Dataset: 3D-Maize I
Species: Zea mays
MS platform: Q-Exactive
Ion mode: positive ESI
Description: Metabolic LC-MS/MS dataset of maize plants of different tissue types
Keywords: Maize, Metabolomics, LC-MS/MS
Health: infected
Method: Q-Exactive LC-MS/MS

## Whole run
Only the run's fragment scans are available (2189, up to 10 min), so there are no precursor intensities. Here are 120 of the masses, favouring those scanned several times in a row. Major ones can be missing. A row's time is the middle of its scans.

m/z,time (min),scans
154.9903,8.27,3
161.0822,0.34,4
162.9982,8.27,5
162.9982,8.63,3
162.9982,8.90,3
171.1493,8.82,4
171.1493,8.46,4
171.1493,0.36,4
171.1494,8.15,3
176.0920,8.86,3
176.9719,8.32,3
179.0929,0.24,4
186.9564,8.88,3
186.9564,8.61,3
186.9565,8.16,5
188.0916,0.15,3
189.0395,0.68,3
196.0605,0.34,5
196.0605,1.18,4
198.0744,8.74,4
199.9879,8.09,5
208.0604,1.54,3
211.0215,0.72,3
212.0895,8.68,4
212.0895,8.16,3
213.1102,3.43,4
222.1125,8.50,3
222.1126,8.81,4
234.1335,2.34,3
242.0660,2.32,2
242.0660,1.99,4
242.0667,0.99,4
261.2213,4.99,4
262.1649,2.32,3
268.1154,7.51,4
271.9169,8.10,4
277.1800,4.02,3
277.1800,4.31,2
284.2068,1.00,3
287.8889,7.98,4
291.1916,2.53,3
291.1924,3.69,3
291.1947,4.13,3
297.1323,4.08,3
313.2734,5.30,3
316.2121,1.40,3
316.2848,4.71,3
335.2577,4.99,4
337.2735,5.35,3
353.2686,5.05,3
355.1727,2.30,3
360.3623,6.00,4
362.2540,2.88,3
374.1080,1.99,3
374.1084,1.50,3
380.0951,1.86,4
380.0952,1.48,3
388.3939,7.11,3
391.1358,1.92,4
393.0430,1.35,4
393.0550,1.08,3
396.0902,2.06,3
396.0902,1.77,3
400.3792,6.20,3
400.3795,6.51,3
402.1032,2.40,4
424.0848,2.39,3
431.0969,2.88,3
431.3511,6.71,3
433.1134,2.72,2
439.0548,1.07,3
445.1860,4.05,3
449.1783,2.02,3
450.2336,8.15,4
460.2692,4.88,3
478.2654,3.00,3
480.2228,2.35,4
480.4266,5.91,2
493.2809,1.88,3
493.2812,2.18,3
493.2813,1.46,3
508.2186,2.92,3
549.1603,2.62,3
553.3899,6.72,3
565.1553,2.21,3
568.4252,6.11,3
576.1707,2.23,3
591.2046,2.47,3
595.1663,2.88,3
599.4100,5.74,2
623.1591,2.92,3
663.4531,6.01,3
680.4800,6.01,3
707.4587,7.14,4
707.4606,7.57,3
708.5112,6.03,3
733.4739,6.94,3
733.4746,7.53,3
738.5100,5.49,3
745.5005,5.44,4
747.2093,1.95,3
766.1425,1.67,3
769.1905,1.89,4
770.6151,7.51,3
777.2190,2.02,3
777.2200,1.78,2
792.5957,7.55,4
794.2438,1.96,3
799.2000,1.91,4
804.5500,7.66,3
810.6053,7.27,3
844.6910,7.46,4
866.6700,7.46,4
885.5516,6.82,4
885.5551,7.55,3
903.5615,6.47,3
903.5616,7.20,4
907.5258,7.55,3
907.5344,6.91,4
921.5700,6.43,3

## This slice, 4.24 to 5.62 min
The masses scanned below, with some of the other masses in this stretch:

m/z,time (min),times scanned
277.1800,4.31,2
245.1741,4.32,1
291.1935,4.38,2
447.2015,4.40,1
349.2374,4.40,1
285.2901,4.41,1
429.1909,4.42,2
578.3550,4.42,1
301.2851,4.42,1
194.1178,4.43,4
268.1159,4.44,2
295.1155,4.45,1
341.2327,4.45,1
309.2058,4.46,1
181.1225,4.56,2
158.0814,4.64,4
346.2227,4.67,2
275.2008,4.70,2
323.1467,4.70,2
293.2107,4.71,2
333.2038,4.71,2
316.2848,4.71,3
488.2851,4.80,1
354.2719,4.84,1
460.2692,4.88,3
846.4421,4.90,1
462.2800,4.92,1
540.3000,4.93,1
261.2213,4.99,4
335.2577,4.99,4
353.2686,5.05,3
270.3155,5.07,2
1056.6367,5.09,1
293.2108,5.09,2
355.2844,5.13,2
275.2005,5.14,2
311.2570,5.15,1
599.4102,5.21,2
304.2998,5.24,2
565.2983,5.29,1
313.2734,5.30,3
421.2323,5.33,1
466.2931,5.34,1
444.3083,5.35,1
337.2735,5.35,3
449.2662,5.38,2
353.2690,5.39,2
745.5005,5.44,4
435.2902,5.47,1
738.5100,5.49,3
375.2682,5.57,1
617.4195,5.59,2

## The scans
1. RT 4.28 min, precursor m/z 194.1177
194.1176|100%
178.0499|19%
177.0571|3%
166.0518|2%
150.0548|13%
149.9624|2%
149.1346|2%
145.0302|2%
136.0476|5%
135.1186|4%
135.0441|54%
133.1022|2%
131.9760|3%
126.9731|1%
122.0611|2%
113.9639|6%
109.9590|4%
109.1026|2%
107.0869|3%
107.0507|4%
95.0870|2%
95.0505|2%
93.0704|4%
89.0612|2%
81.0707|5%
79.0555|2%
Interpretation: C11H16NO2+; most likely C11H15NO2 as [M+H]+. No structure assigned.
Peaks: 194.1176 precursor; 150.0548 C8H8NO2+; 135.0441 C8H7O2+; 93.0704 C7H9+; 81.0707 C6H9+

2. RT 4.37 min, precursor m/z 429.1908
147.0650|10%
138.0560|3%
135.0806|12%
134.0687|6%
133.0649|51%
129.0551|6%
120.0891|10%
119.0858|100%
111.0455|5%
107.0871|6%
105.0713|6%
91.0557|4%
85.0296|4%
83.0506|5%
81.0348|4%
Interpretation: Best ion formula, uncertain: C24H29O7+. A better scan would help confirm this.
Peaks: 147.0650 C6H11O4+; 135.0806 C9H11O+; 133.0649 C9H9O+; 129.0551 C6H9O3+; 119.0858 C9H11+

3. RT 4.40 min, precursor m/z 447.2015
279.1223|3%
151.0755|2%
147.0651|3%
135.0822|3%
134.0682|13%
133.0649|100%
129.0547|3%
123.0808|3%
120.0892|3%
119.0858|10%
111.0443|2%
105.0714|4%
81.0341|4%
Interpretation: C24H31O8+; most likely C24H30O8 as [M+H]+. No structure assigned. Class: Benzene and substituted derivatives.
Peaks: 133.0649 C9H9O+; 119.0858 C9H11+; 81.0341 C5H5O+

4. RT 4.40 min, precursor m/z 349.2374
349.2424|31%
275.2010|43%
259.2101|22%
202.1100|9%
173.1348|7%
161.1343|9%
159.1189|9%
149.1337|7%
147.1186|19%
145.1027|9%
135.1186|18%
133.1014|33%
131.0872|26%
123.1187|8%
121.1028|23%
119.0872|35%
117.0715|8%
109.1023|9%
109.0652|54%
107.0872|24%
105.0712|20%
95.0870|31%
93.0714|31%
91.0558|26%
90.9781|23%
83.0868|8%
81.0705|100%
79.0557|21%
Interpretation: The ion is C21H33O4+. A better scan would help confirm this.

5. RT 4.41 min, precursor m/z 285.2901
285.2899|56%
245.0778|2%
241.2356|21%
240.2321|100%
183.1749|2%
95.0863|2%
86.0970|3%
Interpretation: Likely N-[3-(Dimethylamino)propyl]dodecanamide, CCCCCCCCCCCC(=O)NCCCN(C)C or a close isomer (C17H36N2O, [M+H]+). Class: Fatty Acyls.
Peaks: 285.2899 precursor; 240.2321 C15H30NO+

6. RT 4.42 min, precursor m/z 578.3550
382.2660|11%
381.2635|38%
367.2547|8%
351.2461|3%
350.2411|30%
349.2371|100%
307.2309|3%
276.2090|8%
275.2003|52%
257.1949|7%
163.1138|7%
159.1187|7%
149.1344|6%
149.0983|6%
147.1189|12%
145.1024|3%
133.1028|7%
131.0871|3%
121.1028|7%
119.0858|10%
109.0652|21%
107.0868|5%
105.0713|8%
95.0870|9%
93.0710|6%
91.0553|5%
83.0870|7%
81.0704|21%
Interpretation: By mass alone: 119.0858 C9H11+, 109.0652 C7H9O+, 81.0704 C6H9+.

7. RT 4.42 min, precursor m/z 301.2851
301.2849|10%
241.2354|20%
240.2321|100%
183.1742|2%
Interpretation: Likely lauramidopropyl dimethylamine oxide, CCCCCCCCCCCC(=O)NCCC[N+](C)(C)[O-] or a close isomer (C17H36N2O2, [M+H]+). Class: Fatty Acyls.
Peaks: 301.2849 precursor; 240.2321 C15H30NO+

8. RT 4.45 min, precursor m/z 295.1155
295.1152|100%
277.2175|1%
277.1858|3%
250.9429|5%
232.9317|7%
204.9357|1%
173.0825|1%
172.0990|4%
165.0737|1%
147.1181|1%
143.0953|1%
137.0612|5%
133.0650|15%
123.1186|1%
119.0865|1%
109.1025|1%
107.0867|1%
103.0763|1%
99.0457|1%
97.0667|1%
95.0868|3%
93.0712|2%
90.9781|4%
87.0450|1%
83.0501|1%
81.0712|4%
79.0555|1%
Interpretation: Best ion formula, uncertain: C13H20NaO6+. This ion alone may not settle the call.

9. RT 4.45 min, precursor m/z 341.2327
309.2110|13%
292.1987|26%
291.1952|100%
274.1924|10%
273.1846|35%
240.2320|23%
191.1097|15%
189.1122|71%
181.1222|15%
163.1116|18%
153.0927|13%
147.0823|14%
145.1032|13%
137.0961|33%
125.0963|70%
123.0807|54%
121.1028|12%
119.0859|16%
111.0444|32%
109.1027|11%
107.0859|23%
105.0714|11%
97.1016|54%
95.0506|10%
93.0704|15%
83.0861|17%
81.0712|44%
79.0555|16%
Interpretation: A weak lead: FA 18:3;O3 methyl ester, C19H32O5, [M+H]+.
Peaks: 291.1952 C18H27O3+; 274.1924 C18H26O2+•; 273.1846 C18H25O2+; 189.1122 C9H17O4+; 181.1222 C11H17O2+; 163.1116 C11H15O+; 137.0961 C9H13O+; 125.0963 C8H13O+; 123.0807 C8H11O+; 119.0859 C9H11+; 111.0444 C6H7O2+; 107.0859 C8H11+; 97.1016 C7H13+; 93.0704 C7H9+; 83.0861 C6H11+

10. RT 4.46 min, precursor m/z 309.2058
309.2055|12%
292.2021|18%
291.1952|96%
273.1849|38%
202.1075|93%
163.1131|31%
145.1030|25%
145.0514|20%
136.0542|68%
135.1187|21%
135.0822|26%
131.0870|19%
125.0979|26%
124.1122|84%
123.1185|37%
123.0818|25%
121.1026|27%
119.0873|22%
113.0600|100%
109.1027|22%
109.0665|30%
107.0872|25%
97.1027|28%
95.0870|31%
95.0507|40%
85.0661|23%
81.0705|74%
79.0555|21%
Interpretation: The ion is C18H29O4+.

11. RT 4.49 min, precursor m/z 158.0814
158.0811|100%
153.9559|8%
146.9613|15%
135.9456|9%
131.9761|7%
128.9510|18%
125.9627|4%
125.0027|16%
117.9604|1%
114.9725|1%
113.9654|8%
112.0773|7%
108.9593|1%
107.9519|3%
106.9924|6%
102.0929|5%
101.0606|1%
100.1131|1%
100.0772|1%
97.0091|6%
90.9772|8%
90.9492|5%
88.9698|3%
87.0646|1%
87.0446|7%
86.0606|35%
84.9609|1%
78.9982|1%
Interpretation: The ion is C7H12NO3+. This ion alone may not settle the call.

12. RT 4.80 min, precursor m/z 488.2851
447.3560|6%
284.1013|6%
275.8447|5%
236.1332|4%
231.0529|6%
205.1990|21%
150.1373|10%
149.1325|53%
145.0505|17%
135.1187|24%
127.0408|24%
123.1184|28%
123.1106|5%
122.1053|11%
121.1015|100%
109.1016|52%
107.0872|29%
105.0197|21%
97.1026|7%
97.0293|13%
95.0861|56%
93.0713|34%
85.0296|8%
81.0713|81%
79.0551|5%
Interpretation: By mass alone: 149.1325 C11H17+, 121.1015 C9H13+, 109.1016 C8H13+, 97.0293 C5H5O2+, 95.0861 C7H11+.

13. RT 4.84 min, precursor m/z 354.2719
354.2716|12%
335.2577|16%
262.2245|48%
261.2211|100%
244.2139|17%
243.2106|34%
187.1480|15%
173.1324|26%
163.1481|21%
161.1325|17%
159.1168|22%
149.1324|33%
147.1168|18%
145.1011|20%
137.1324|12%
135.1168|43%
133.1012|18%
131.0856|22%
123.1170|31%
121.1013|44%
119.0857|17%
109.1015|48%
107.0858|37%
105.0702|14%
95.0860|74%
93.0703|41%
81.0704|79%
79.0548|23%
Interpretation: Best ion formula, uncertain: C21H37O4+. The selected precursor is its M+1 isotope peak.

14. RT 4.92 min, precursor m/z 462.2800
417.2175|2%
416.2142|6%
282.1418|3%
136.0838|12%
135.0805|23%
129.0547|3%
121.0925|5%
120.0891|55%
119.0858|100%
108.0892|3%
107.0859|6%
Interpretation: By mass alone: 119.0858 C9H11+, 107.0859 C8H11+.

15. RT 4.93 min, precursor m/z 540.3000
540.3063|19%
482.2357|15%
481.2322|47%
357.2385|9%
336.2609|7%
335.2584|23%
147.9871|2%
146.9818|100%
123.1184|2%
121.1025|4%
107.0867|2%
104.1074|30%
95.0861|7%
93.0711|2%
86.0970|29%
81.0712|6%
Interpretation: By mass alone: 104.1074 C5H14NO+, 95.0861 C7H11+, 86.0970 C5H12N+. Often a marker: 104.1074 (choline); isomers are possible.

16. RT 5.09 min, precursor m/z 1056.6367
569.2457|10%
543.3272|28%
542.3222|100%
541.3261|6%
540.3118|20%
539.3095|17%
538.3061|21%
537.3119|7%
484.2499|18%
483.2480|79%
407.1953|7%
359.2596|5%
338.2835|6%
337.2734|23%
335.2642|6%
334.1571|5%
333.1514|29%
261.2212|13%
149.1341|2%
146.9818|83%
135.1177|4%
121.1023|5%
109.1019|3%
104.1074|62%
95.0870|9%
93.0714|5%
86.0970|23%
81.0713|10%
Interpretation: By mass alone: 104.1074 C5H14NO+, 86.0970 C5H12N+. Often a marker: 104.1074 (choline); isomers are possible.

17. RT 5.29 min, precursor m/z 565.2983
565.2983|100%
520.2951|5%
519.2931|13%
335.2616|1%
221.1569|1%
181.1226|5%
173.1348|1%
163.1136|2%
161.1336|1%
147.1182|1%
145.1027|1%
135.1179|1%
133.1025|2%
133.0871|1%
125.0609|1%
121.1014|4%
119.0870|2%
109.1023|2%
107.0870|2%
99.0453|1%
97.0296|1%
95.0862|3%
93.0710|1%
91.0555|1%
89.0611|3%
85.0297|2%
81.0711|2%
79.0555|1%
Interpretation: Losses from the precursor: CH2O2 to 519.2931. By mass alone: 161.1336 C12H17+, 135.1179 C10H15+, 121.1014 C9H13+, 95.0862 C7H11+.

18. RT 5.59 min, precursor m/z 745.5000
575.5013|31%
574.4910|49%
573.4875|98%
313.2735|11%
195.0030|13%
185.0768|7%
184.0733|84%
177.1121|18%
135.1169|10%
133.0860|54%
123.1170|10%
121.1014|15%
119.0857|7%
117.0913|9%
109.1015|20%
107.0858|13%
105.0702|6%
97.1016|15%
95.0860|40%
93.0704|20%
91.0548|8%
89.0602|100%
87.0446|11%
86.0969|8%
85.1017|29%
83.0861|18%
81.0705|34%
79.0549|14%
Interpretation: Candidate ion formulas, none certain: C42H69N2O9+ 0.27. By mass alone: 135.1169 C10H15+, 123.1170 C9H15+, 121.1014 C9H13+, 119.0857 C9H11+, 117.0913 C6H13O2+, 109.1015 C8H13+, 107.0858 C8H11+, 105.0702 C8H9+, 97.1016 C7H13+, 95.0860 C7H11+, 93.0704 C7H9+, 91.0548 C7H7+, 89.0602 C4H9O2+, 87.0446 C4H7O2+, 86.0969 C5H12N+, 85.1017 C6H13+, 83.0861 C6H11+, 81.0705 C6H9+, 79.0549 C6H7+. Often a marker: 89.0602 (polyethylene glycol unit); isomers are possible.

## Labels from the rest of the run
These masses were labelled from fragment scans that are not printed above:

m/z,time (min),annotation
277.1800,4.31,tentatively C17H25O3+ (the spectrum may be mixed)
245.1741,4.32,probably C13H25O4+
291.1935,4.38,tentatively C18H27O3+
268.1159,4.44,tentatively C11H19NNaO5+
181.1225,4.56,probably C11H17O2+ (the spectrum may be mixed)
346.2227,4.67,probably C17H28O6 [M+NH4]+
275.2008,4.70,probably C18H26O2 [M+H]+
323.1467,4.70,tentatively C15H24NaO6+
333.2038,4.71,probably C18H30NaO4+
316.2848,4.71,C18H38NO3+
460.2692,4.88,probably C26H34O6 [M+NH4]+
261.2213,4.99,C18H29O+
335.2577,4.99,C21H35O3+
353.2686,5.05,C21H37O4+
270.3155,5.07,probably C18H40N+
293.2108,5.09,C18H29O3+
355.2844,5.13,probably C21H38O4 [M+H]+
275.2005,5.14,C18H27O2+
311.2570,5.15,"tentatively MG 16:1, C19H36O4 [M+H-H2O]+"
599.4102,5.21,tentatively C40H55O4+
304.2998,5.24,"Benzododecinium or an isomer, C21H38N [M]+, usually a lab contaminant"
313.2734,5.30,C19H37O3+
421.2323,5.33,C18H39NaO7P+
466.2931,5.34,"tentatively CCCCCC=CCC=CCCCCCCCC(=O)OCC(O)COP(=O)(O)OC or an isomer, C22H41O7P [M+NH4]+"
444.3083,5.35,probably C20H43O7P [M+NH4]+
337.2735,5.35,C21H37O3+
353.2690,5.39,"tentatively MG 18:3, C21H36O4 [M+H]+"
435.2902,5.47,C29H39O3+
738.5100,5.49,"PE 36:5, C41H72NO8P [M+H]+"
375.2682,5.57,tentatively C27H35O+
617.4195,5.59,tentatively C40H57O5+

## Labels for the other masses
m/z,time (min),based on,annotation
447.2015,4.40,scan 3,probably C24H30O8 [M+H]+
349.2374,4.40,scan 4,probably C21H33O4+
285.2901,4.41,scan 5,"likely N-[3-(Dimethylamino)propyl]dodecanamide or an isomer, C17H36N2O [M+H]+, usually a lab contaminant"
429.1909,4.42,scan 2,tentatively C24H29O7+
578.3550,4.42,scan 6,not assigned
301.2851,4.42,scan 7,"likely lauramidopropyl dimethylamine oxide or an isomer, C17H36N2O2 [M+H]+, usually a lab contaminant"
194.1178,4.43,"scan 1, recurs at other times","probably C11H15NO2 [M+H]+ (perhaps background, or a peak's tail)"
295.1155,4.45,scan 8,tentatively C13H20NaO6+
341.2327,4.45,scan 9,"tentatively FA 18:3;O3 methyl ester, C19H32O5 [M+H]+"
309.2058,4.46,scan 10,probably C18H29O4+
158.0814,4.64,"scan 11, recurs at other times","probably C7H12NO3+ (perhaps background, or a peak's tail)"
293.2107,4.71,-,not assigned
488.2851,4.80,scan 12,not assigned
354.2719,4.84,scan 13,perhaps an isotope peak of C21H37O4+
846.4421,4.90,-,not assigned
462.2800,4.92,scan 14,not assigned
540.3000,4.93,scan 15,not assigned
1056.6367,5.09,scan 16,not assigned
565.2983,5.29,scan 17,not assigned
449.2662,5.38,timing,probably [M+H]+ of the molecule that gives 466.2931 (tentatively CCCCCC=CCC=CCCCCCCCC(=O)OCC(O)COP(=O)(O)OC or an isomer)
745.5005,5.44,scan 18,not assigned

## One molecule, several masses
- At 5.34 min, 2 masses probably come from one molecule, tentatively CCCCCC=CCC=CCCCCCCCC(=O)OCC(O)COP(=O)(O)OC or an isomer (C22H41O7P): 466.2931 [M+NH4]+ and 449.2662 [M+H]+.